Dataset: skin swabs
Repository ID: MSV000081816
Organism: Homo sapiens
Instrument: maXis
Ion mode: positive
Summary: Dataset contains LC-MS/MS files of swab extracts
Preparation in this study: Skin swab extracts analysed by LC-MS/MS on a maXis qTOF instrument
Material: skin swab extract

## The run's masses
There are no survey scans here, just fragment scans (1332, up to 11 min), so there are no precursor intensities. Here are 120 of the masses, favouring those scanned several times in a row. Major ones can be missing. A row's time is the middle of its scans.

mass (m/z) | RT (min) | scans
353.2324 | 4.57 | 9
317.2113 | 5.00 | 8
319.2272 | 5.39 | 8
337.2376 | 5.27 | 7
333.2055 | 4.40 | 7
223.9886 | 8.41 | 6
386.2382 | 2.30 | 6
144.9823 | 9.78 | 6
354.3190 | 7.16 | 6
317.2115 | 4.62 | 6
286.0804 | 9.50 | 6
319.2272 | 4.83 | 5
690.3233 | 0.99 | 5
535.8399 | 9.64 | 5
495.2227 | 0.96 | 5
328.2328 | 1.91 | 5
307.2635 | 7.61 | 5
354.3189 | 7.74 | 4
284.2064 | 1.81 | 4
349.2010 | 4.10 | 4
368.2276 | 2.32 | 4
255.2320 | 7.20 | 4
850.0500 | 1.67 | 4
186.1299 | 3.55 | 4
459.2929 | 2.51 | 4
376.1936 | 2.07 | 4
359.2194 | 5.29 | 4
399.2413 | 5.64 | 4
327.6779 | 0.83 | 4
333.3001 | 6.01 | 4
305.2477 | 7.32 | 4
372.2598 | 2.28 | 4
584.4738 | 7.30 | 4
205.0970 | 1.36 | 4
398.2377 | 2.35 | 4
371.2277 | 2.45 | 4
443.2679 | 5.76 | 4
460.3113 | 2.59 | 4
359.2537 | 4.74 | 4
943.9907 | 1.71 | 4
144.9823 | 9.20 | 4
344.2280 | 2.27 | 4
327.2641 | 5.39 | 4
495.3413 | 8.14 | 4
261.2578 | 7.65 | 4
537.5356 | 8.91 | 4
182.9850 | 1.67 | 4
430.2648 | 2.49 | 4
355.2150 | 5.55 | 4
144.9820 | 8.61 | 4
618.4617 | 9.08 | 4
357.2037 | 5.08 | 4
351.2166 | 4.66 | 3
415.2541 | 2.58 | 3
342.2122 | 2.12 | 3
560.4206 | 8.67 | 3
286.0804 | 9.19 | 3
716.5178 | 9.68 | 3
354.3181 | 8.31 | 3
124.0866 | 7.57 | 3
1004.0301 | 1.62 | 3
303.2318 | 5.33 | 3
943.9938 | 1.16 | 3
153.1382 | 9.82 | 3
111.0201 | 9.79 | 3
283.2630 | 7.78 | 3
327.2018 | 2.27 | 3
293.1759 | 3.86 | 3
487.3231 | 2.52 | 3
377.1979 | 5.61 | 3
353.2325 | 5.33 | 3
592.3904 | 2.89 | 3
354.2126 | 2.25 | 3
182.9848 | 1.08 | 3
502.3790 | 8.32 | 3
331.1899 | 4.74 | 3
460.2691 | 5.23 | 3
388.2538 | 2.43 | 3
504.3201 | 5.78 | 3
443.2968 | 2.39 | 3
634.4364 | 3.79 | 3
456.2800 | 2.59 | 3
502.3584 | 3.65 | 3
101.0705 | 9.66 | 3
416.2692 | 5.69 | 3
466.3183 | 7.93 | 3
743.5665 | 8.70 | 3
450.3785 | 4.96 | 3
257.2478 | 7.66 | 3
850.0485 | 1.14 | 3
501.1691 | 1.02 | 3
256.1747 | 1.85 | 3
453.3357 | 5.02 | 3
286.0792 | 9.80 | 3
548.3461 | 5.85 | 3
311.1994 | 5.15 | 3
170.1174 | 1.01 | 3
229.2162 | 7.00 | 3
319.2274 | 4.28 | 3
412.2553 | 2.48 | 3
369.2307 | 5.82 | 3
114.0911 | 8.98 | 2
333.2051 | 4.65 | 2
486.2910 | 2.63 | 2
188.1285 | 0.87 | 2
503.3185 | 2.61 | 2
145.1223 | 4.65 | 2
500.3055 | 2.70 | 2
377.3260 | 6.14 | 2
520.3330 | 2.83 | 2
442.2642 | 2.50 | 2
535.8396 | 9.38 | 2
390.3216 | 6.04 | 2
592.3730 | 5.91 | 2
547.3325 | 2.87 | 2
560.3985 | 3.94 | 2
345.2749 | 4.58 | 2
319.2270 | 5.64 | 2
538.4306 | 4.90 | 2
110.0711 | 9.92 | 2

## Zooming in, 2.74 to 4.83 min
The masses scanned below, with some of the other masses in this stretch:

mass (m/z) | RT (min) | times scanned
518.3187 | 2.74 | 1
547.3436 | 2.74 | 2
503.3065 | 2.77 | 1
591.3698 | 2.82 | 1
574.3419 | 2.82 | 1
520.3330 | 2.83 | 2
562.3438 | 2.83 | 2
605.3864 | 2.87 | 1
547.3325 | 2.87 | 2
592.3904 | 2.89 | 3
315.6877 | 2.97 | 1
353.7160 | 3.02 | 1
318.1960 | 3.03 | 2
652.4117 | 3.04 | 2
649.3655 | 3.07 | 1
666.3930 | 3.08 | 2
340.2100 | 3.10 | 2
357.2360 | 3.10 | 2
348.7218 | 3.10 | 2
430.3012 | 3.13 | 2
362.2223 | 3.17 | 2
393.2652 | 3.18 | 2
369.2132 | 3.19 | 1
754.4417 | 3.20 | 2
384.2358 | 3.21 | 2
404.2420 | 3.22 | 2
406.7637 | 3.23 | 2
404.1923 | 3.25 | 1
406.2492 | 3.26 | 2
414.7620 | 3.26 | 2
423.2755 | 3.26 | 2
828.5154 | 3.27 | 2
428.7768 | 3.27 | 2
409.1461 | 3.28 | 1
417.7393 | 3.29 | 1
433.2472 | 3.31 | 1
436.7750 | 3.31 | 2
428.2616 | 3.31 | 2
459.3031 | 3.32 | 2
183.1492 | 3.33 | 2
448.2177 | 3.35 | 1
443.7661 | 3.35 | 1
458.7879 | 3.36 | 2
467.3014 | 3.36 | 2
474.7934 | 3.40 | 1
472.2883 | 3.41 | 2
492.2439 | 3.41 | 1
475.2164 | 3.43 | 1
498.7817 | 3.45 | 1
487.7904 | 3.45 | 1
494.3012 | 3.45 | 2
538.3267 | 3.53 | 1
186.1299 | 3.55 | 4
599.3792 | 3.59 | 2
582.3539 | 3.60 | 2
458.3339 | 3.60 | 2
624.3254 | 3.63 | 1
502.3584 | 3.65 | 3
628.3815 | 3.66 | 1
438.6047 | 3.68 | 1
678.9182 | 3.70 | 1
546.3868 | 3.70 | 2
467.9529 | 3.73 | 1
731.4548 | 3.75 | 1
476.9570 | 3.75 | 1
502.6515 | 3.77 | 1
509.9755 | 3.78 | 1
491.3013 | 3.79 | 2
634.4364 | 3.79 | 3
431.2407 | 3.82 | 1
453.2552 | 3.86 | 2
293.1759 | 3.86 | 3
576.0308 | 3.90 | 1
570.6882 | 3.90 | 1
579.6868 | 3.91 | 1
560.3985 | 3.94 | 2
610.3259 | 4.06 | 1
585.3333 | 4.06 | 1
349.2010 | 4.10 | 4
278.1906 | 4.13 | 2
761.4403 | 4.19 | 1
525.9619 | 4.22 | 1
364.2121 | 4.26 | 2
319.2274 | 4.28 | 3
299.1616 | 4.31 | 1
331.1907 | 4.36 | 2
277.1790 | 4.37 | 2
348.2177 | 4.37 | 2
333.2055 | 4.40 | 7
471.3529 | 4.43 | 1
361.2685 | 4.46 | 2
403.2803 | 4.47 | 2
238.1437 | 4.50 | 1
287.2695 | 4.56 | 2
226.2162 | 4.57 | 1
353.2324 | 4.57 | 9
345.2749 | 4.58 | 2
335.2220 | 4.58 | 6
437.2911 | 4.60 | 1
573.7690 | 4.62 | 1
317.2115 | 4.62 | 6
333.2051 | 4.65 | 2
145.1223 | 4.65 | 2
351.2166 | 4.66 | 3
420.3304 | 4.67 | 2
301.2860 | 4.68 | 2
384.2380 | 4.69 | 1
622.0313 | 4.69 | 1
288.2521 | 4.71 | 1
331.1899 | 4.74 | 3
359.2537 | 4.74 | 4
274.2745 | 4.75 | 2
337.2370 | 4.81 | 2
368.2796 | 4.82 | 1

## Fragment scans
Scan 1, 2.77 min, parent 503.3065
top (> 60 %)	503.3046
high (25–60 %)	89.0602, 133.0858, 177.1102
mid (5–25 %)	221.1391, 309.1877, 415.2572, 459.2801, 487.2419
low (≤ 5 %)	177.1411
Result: Ion formula C22H47O12+; adduct and structure open. (p = 1.00). Likely class: Organooxygen compounds.
Peak assignments:
  m/z 89.0602 C4H9O2+
  m/z 133.0858 C6H13O3+
  m/z 177.1102 C8H17O4+
  m/z 221.1391 C10H21O5+
  m/z 309.1877 C14H29O7+
  m/z 415.2572 C18H39O10+ (loss of C4H8O2)
  m/z 459.2801 C20H43O11+ (loss of C2H4O)
  m/z 503.3046 precursor

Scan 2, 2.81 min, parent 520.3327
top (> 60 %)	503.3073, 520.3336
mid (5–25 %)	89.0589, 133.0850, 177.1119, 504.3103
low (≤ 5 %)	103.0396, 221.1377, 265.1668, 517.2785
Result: [M+NH4]+ of C22H46O12, probably undecaethylene glycol, OCCOCCOCCOCCOCCOCCOCCOCCOCCOCCOCCO. (p = 0.84). Likely class: Organooxygen compounds.
Peak assignments:
  m/z 89.0589 C4H9O2+
  m/z 103.0396 C4H7O3+
  m/z 133.0850 C6H13O3+
  m/z 177.1119 C8H17O4+
  m/z 221.1377 C10H21O5+
  m/z 503.3073 C22H47O12+ (loss of NH3)
  m/z 520.3336 precursor
Structure candidates for C22H46O12 [M+NH4]+, most likely first:
  undecaethylene glycol, OCCOCCOCCOCCOCCOCCOCCOCCOCCOCCOCCO, p=84%
  something else, p=16%

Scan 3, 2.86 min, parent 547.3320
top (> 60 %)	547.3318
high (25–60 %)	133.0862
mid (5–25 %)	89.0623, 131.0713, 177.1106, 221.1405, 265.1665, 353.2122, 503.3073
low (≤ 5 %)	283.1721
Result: Ion formula C24H51O13+; adduct and structure open. (p = 0.99). Likely class: Organooxygen compounds.
Peak assignments:
  m/z 131.0713 C6H11O3+
  m/z 133.0862 C6H13O3+
  m/z 177.1106 C8H17O4+
  m/z 221.1405 C10H21O5+
  m/z 265.1665 C12H25O6+
  m/z 503.3073 C22H47O12+ (loss of C2H4O)
  m/z 547.3318 precursor

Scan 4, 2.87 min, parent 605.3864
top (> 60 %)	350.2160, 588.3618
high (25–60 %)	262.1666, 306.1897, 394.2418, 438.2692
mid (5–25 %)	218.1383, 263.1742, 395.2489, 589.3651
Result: Ion formula C26H57N2O13+; adduct and structure open. Another ion of the same compound would help confirm this. (p = 0.95).
Peak assignments:
  m/z 218.1383 C10H20NO4+
  m/z 262.1666 C12H24NO5+
  m/z 263.1742 C15H23N2O2+
  m/z 306.1897 C14H28NO6+
  m/z 588.3618 C26H54NO13+ (loss of NH3)

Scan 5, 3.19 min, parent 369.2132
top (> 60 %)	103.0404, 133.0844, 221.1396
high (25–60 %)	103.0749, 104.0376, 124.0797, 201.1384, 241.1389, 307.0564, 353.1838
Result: No formula scored well. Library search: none.

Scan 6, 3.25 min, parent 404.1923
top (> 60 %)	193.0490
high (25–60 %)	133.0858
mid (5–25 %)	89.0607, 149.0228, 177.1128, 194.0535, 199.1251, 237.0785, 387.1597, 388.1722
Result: C18H30NO9+; most likely C18H26O9 as [M+NH4]+. No structure assigned. (p = 0.91). Likely class: Benzene and substituted derivatives.
Peak assignments:
  m/z 89.0607 C4H9O2+
  m/z 133.0858 C6H13O3+
  m/z 149.0228 C8H5O3+
  m/z 177.1128 C8H17O4+
  m/z 193.0490 C10H9O4+
Structure candidates for C18H26O9 [M+NH4]+, most likely first:
  O=C(O)c1ccccc1C(=O)OCCOCCOCCOCCOCCO (in silico), p=13%
  something else, p=87%

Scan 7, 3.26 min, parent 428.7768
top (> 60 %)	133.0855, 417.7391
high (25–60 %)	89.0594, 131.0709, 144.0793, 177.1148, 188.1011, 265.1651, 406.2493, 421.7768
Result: By mass alone: 89.0594 C4H9O2+. Often a marker: 89.0594 (polyethylene glycol unit); isomers are possible. No formula scored well. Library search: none.

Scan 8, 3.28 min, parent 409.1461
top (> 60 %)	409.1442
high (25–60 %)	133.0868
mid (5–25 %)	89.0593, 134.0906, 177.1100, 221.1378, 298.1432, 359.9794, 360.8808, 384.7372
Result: Elutes with scan 6, and together they fit one molecule, C18H26O9, as [M+NH4]+ there and [M+Na]+ here. So this ion is probably C18H26NaO9+.
Peak assignments:
  m/z 89.0593 C4H9O2+
  m/z 133.0868 C6H13O3+
  m/z 177.1100 C8H17O4+
  m/z 221.1378 C10H21O5+
  m/z 409.1442 precursor

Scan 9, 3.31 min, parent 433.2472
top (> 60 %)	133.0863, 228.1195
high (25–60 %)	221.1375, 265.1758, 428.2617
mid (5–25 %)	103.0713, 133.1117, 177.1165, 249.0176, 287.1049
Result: [2M+Na]+ of C9H19NO4; a weak lead is Dexpanthenol, CC(C)(CO)C(O)C(=O)NCCCO or something close to it. Another ion of the same compound would help confirm this. (p = 0.51).
Peak assignments:
  m/z 133.0863 C6H13O3+
  m/z 221.1375 C10H21O5+
  m/z 228.1195 C9H19NNaO4+

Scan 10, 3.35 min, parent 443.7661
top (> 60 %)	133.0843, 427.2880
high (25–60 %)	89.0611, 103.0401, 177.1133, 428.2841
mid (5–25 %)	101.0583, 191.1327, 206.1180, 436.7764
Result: By mass alone: 89.0611 C4H9O2+. Often a marker: 89.0611 (polyethylene glycol unit); isomers are possible. No formula scored well. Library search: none.

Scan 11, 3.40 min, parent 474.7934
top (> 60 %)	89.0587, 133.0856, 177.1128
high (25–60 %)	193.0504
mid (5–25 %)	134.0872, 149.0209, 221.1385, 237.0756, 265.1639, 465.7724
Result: By mass alone: 89.0587 C4H9O2+. Often a marker: 89.0587 (polyethylene glycol unit); isomers are possible. No formula scored well. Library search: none.

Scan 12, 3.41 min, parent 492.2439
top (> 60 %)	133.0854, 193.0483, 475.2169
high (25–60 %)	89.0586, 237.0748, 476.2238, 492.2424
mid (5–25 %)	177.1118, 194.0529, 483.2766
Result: C22H38NO11+; most likely C22H34O11 as [M+NH4]+. No structure assigned. (p = 0.93). Likely class: Benzene and substituted derivatives.
Peak assignments:
  m/z 89.0586 C4H9O2+
  m/z 133.0854 C6H13O3+
  m/z 177.1118 C8H17O4+
  m/z 193.0483 C10H9O4+
  m/z 237.0748 C12H13O5+
  m/z 475.2169 C22H35O11+ (loss of NH3)
  m/z 492.2424 precursor
Structure candidates for C22H34O11 [M+NH4]+, most likely first:
  O=C(O)c1ccccc1C(=O)OCCOCCOCCOCCOCCOCCOCCO (in silico), p=12%
  something else, p=88%

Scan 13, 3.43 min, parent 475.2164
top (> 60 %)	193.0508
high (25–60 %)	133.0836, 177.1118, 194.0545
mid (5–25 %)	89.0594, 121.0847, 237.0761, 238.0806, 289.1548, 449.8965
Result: Elutes with scan 12, and together they fit one molecule, C22H34O11, as [M+NH4]+ there and [M+H]+ here. The ion is then C22H35O11+.
Peak assignments:
  m/z 89.0594 C4H9O2+
  m/z 121.0847 C5H13O3+
  m/z 177.1118 C8H17O4+
  m/z 193.0508 C10H9O4+
  m/z 237.0761 C12H13O5+

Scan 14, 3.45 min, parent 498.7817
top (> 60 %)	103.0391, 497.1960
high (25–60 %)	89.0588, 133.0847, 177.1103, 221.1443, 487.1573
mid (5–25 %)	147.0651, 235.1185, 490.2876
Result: By mass alone: 89.0588 C4H9O2+. Often a marker: 89.0588 (polyethylene glycol unit); isomers are possible. No formula scored well. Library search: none.

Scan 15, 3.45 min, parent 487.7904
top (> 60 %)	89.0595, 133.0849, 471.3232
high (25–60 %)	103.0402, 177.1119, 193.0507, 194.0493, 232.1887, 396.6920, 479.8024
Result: By mass alone: 89.0595 C4H9O2+. Often a marker: 89.0595 (polyethylene glycol unit); isomers are possible. No formula scored well. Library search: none.

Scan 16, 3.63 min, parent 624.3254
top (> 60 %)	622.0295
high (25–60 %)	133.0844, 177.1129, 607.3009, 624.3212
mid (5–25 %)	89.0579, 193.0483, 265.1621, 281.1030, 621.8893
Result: Ion formula probably C28H50NO14+. Another ion of the same compound would help confirm this. (p = 0.63).
Peak assignments:
  m/z 89.0579 C4H9O2+
  m/z 133.0844 C6H13O3+
  m/z 177.1129 C8H17O4+
  m/z 193.0483 C10H9O4+
  m/z 265.1621 C12H25O6+
  m/z 281.1030 C14H17O6+
  m/z 607.3009 C28H47O14+ (loss of NH3)
  m/z 624.3212 precursor

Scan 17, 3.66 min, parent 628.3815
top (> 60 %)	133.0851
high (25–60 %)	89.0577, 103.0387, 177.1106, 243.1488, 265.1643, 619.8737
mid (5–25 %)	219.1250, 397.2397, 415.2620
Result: By mass alone: 89.0577 C4H9O2+. Often a marker: 89.0577 (polyethylene glycol unit); isomers are possible. No formula scored well. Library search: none.

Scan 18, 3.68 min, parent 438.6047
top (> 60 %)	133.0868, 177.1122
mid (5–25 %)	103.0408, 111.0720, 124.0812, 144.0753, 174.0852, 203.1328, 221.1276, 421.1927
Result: By mass alone: 174.0852 C6H12N3O3+. No formula scored well. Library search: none.

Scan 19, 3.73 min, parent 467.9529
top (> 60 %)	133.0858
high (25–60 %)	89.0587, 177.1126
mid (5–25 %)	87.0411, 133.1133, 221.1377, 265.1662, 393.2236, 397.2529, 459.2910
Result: By mass alone: 89.0587 C4H9O2+. Often a marker: 89.0587 (polyethylene glycol unit); isomers are possible. Tentative formulas, best first: C13H18BrCl2KN3O4+ 0.23. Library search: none.

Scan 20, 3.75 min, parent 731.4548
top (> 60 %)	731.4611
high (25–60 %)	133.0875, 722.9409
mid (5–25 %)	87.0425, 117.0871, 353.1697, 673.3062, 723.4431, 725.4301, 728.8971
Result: By mass alone: 87.0425 C4H7O2+. No formula scored well. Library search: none.

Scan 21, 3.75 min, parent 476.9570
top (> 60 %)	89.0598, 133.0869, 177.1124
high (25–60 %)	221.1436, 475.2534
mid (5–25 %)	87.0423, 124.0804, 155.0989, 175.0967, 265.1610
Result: By mass alone: 89.0598 C4H9O2+, 87.0423 C4H7O2+. Often a marker: 89.0598 (polyethylene glycol unit); isomers are possible. No formula scored well. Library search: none.

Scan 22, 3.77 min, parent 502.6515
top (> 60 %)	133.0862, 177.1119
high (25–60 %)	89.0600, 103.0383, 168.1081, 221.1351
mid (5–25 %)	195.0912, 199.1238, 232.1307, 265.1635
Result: By mass alone: 103.0383 C4H7O3+, 89.0600 C4H9O2+. Often a marker: 89.0600 (polyethylene glycol unit); isomers are possible. No formula scored well. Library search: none.

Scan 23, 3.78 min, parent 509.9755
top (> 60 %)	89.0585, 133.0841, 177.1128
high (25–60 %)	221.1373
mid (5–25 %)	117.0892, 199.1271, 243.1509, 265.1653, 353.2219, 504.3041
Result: By mass alone: 89.0585 C4H9O2+. Often a marker: 89.0585 (polyethylene glycol unit); isomers are possible. No formula scored well. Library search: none.

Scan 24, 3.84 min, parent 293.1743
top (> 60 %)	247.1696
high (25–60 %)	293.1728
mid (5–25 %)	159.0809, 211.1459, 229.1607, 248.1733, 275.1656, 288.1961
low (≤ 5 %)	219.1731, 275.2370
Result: C17H25O4+; most likely C17H24O4 as [M+H]+. No structure assigned. (p = 0.84).
Peak assignments:
  m/z 159.0809 C11H11O+
  m/z 211.1459 C16H19+
  m/z 219.1731 C15H23O+ (loss of C2H2O3)
  m/z 229.1607 C16H21O+ (loss of CH2O2 + H2O)
  m/z 247.1696 C16H23O2+ (loss of CH2O2)
  m/z 275.1656 C17H23O3+ (loss of H2O)
  m/z 293.1728 precursor

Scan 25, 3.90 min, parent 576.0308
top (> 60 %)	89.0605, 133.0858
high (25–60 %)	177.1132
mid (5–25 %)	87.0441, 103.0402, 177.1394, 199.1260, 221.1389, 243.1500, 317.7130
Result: By mass alone: 89.0605 C4H9O2+, 87.0441 C4H7O2+. Often a marker: 89.0605 (polyethylene glycol unit); isomers are possible. No formula scored well. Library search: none.

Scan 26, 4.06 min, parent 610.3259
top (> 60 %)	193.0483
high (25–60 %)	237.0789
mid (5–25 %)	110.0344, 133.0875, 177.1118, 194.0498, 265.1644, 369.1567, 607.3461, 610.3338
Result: Tentative formulas, best first: C28H52NO11S+ 0.10. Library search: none.

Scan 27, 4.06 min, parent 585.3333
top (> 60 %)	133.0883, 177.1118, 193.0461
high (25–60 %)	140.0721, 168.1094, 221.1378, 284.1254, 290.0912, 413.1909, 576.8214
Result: By mass alone: 140.0721 C7H10NO2+. No formula scored well. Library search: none.

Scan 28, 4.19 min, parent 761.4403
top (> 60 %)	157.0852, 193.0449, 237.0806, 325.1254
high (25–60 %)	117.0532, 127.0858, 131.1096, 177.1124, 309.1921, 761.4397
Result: By mass alone: 117.0532 C5H9O3+. No formula scored well. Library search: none.

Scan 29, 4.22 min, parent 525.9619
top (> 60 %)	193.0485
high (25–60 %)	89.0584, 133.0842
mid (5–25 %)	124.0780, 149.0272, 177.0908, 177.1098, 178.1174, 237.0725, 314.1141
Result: By mass alone: 89.0584 C4H9O2+. Often a marker: 89.0584 (polyethylene glycol unit); isomers are possible. No formula scored well. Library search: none.

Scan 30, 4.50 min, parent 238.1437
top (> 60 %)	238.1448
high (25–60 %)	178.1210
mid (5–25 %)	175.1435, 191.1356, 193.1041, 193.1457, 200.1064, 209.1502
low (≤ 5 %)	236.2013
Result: C13H20NO3+; most likely C13H19NO3 as [M+H]+. No structure assigned. A better scan would help confirm this. (p = 0.72).
Peak assignments:
  m/z 178.1210 C11H16NO+ (loss of C2H4O2)
  m/z 238.1448 precursor

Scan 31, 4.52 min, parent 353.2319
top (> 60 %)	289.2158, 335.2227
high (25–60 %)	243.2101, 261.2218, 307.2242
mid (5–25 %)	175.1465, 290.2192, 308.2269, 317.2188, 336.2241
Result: C20H33O5+; most likely C20H32O5 as [M+H]+. No structure assigned. (p = 0.95).
Peak assignments:
  m/z 175.1465 C13H19+
  m/z 243.2101 C18H27+
  m/z 261.2218 C18H29O+ (loss of C2H4O4)
  m/z 289.2158 C19H29O2+ (loss of CH2O2 + H2O)
  m/z 307.2242 C19H31O3+ (loss of CH2O2)
  m/z 335.2227 C20H31O4+ (loss of H2O)

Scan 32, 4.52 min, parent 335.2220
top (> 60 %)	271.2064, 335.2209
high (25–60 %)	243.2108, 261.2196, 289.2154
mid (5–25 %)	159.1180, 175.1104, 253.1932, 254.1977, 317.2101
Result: Ion formula C20H31O4+; adduct and structure open. (p = 0.99).
Peak assignments:
  m/z 159.1180 C12H15+
  m/z 175.1104 C12H15O+
  m/z 243.2108 C18H27+ (loss of C2H4O4)
  m/z 253.1932 C19H25+
  m/z 261.2196 C18H29O+ (loss of C2H2O3)
  m/z 271.2064 C19H27O+ (loss of CH2O2 + H2O)
  m/z 289.2154 C19H29O2+ (loss of CH2O2)
  m/z 317.2101 C20H29O3+ (loss of H2O)
  m/z 335.2209 precursor

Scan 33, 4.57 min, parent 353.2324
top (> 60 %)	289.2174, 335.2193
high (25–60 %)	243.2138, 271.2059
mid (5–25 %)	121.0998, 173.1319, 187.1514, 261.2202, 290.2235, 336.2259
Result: Ion formula C20H33O5+; adduct and structure open. (p = 0.98).
Peak assignments:
  m/z 121.0998 C9H13+
  m/z 173.1319 C13H17+
  m/z 261.2202 C18H29O+ (loss of C2H4O4)
  m/z 271.2059 C19H27O+
  m/z 289.2174 C19H29O2+ (loss of CH2O2 + H2O)
  m/z 335.2193 C20H31O4+ (loss of H2O)

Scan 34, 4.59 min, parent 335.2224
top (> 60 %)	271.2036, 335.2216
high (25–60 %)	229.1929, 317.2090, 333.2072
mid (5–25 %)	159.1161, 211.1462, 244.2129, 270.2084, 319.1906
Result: Ion formula C20H31O4+; adduct and structure open. (p = 0.99).
Peak assignments:
  m/z 159.1161 C12H15+
  m/z 229.1929 C17H25+
  m/z 271.2036 C19H27O+ (loss of CH2O2 + H2O)
  m/z 317.2090 C20H29O3+ (loss of H2O)
  m/z 319.1906 C19H27O4+ (loss of CH4)
  m/z 335.2216 precursor

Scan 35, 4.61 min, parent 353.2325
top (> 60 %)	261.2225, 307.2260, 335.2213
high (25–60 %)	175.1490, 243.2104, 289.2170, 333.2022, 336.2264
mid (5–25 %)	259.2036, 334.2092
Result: Ion formula C20H33O5+; adduct and structure open. (p = 0.99).
Peak assignments:
  m/z 175.1490 C13H19+
  m/z 243.2104 C18H27+
  m/z 259.2036 C18H27O+ (loss of C2H6O4)
  m/z 261.2225 C18H29O+ (loss of C2H4O4)
  m/z 289.2170 C19H29O2+ (loss of CH2O2 + H2O)
  m/z 307.2260 C19H31O3+ (loss of CH2O2)
  m/z 335.2213 C20H31O4+ (loss of H2O)

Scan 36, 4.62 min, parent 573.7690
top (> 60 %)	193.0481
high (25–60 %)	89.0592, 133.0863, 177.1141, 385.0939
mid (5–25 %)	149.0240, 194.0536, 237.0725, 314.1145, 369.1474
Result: By mass alone: 89.0592 C4H9O2+. Often a marker: 89.0592 (polyethylene glycol unit); isomers are possible. No formula scored well. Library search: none.

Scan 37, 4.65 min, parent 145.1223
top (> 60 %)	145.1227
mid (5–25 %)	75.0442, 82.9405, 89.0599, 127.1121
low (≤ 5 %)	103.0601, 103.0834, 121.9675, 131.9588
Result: C8H17O2+; most likely C8H16O2 as [M+H]+. No structure assigned. (p = 0.97).
Peak assignments:
  m/z 75.0442 C3H7O2+ (loss of C5H10)
  m/z 127.1121 C8H15O+ (loss of H2O)
  m/z 145.1227 precursor
Structure candidates for C8H16O2 [M+H]+, most likely first:
  octanoate, CCCCCCCC(=O)O, p=49%
  3-Hydroxyoctan-2-one, CCCCCC(O)C(C)=O, p=6%
  Isoamyl propionate, CCC(=O)OCCC(C)C, p=6%
  something else, p=39%

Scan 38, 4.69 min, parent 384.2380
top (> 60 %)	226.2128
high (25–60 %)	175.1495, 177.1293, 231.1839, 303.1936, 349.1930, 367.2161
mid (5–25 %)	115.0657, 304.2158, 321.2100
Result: No formula scored well. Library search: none.

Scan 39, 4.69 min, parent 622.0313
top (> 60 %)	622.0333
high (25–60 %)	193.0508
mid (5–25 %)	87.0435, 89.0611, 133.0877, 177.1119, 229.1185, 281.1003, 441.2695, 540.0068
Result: By mass alone: 89.0611 C4H9O2+, 87.0435 C4H7O2+. Often a marker: 89.0611 (polyethylene glycol unit); isomers are possible. No formula scored well. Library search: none.

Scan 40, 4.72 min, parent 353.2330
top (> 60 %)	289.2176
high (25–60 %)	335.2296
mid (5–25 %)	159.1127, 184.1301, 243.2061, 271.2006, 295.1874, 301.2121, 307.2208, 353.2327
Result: Ion formula probably C20H33O5+. Some main peaks are unassigned, so the spectrum may be mixed.

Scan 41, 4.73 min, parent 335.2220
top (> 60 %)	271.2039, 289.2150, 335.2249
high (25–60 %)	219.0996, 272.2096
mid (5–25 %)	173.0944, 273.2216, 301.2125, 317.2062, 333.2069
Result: C20H31O4+; most likely C20H30O4 as [M+H]+. No structure assigned. (p = 0.78).
Peak assignments:
  m/z 173.0944 C12H13O+
  m/z 219.0996 C13H15O3+
  m/z 271.2039 C19H27O+ (loss of CH2O2 + H2O)
  m/z 273.2216 C19H29O+ (loss of CH2O3)
  m/z 289.2150 C19H29O2+ (loss of CH2O2)
  m/z 335.2249 precursor

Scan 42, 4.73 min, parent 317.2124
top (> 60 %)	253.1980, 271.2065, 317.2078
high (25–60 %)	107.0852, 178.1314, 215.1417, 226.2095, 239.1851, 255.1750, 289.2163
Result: Ion formula probably C20H29O3+.

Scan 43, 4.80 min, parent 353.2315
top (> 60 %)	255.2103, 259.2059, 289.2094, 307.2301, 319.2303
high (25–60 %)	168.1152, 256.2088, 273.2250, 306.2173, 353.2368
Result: No formula scored well. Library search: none.

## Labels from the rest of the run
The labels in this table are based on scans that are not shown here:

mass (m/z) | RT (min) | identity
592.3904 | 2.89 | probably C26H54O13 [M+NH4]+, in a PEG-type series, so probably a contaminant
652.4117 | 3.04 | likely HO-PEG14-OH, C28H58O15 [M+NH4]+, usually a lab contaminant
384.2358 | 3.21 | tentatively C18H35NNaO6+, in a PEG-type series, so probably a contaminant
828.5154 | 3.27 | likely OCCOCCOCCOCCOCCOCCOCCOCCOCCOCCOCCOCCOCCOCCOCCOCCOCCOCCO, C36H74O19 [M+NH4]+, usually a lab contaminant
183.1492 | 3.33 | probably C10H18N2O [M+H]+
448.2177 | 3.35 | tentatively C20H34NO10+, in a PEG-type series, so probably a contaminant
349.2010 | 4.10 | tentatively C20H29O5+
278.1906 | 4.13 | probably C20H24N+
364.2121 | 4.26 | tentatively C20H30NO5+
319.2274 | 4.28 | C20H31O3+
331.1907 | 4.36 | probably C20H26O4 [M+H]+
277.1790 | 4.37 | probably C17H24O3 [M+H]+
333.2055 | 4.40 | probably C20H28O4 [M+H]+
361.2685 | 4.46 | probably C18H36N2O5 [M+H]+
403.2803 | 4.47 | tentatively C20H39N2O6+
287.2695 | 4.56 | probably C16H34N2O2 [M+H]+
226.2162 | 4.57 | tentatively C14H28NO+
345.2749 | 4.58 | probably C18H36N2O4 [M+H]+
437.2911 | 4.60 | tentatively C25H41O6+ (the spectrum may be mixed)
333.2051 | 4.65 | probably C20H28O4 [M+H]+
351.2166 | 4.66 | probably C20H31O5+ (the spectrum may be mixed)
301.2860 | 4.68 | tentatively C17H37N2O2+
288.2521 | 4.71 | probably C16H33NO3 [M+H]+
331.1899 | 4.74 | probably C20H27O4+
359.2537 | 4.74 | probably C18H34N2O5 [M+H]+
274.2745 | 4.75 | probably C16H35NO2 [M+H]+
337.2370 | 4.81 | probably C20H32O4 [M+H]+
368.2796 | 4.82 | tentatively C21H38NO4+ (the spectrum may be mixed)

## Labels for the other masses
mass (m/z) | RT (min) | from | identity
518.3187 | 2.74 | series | probably an ethoxylated polymer, in a series 44.026 Da apart in neutral mass
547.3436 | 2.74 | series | probably an ethoxylated polymer, in a series 44.026 Da apart in neutral mass
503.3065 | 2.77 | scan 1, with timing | probably [M+H]+ of the molecule that gives 520.3330 (likely undecaethylene glycol), usually a lab contaminant
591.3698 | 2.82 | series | probably an ethoxylated polymer, in a series 44.026 Da apart in neutral mass
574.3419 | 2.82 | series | probably an ethoxylated polymer, in a series 44.026 Da apart in neutral mass
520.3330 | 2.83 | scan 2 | likely undecaethylene glycol, C22H46O12 [M+NH4]+, usually a lab contaminant
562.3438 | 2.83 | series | probably an ethoxylated polymer, in a series 44.026 Da apart in neutral mass
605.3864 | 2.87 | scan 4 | probably C26H57N2O13+
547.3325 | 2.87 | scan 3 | C24H51O13+, in a PEG-type series, so probably a contaminant
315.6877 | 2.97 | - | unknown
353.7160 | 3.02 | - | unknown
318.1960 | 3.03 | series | probably an ethoxylated polymer, in a series 44.026 Da apart in neutral mass
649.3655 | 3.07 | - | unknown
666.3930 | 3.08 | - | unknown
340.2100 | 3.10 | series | probably an ethoxylated polymer, in a series 44.026 Da apart in neutral mass
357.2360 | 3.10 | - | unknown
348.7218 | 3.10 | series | probably an ethoxylated polymer, in a series 44.026 Da apart in neutral mass
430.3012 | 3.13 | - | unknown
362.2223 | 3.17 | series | probably an ethoxylated polymer, in a series 44.026 Da apart in neutral mass
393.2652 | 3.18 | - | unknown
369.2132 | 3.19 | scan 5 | unknown
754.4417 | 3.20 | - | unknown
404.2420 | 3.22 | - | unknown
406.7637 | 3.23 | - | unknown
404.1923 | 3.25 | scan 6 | probably C18H26O9 [M+NH4]+, in a PEG-type series, so probably a contaminant
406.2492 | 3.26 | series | probably an ethoxylated polymer, in a series 44.026 Da apart in neutral mass
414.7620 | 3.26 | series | probably an ethoxylated polymer, in a series 44.026 Da apart in neutral mass
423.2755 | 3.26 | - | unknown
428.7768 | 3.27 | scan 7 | unknown
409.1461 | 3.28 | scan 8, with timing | probably [M+Na]+ of the molecule that gives 404.1923 (C18H26O9), in a PEG-type series, so probably a contaminant
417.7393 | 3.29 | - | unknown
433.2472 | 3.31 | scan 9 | tentatively Dexpanthenol or an isomer, C9H19NO4 [2M+Na]+
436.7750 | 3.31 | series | probably an ethoxylated polymer, in a series 44.026 Da apart in neutral mass
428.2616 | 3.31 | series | probably an ethoxylated polymer, in a series 44.026 Da apart in neutral mass
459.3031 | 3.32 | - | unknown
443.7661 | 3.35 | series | probably an ethoxylated polymer, in a series 44.026 Da apart in neutral mass
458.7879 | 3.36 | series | probably an ethoxylated polymer, in a series 44.026 Da apart in neutral mass
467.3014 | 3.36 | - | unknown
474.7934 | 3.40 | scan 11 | unknown
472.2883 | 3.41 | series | probably an ethoxylated polymer, in a series 44.026 Da apart in neutral mass
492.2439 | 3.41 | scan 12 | probably C22H34O11 [M+NH4]+, in a PEG-type series, so probably a contaminant
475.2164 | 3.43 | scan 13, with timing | probably [M+H]+ of the molecule that gives 492.2439 (C22H34O11), in a PEG-type series, so probably a contaminant
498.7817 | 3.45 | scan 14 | unknown
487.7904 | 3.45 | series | probably an ethoxylated polymer, in a series 44.026 Da apart in neutral mass
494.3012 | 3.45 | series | probably an ethoxylated polymer, in a series 44.026 Da apart in neutral mass
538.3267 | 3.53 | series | probably an ethoxylated polymer, in a series 44.026 Da apart in neutral mass
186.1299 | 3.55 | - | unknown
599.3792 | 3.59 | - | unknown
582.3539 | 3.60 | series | probably an ethoxylated polymer, in a series 44.026 Da apart in neutral mass
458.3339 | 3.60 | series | probably an ethoxylated polymer, in a series 44.026 Da apart in neutral mass
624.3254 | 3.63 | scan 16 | tentatively C28H50NO14+, in a PEG-type series, so probably a contaminant
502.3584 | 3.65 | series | probably an ethoxylated polymer, in a series 44.026 Da apart in neutral mass
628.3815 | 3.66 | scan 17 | unknown
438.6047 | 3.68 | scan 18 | unknown
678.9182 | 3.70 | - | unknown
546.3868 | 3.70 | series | probably an ethoxylated polymer, in a series 44.026 Da apart in neutral mass
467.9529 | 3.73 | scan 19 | unknown
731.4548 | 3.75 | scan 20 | unknown
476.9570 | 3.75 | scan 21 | unknown
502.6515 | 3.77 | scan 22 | unknown
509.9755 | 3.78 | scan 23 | unknown
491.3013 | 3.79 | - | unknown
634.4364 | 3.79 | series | probably an ethoxylated polymer, in a series 44.026 Da apart in neutral mass
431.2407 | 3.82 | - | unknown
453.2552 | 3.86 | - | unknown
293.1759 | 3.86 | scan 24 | probably C17H24O4 [M+H]+
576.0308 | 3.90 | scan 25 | unknown
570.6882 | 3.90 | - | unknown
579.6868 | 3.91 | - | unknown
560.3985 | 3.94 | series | probably an ethoxylated polymer, in a series 44.026 Da apart in neutral mass
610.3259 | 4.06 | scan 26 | unknown
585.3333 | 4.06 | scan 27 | unknown
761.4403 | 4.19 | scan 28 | unknown
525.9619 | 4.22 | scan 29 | unknown
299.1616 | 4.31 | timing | probably [M+Na]+ of the molecule that gives 277.1790 (C17H24O3)
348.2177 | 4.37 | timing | probably [M+NH4]+ of the molecule that gives 331.1907 (C20H26O4)
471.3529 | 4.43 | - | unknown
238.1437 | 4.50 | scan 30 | probably C13H19NO3 [M+H]+
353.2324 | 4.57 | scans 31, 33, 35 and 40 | probably C20H32O5 [M+H]+
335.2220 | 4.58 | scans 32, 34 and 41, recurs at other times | probably C20H30O4 [M+H]+ (perhaps background, or a peak's tail)
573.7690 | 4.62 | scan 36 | unknown
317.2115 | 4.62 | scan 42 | tentatively C20H29O3+
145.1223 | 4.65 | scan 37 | probably C8H16O2 [M+H]+
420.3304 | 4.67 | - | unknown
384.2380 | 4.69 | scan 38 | unknown
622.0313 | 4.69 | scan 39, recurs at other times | unknown (perhaps background, or a peak's tail)

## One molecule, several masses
- At 2.83 min, 2 masses probably come from one molecule, likely undecaethylene glycol (C22H46O12), usually a lab contaminant: 520.3330 [M+NH4]+ and 503.3065 [M+H]+.
- At 3.25 min, 2 masses probably come from one molecule, C18H26O9, in a PEG-type series, so probably a contaminant: 404.1923 [M+NH4]+ and 409.1461 [M+Na]+.
- At 3.41 min, 2 masses probably come from one molecule, C22H34O11, in a PEG-type series, so probably a contaminant: 492.2439 [M+NH4]+ and 475.2164 [M+H]+.
- At 4.36 min, 2 masses probably come from one molecule, C20H26O4: 331.1907 [M+H]+ and 348.2177 [M+NH4]+.
- At 4.37 min, 2 masses probably come from one molecule, C17H24O3: 277.1790 [M+H]+ and 299.1616 [M+Na]+.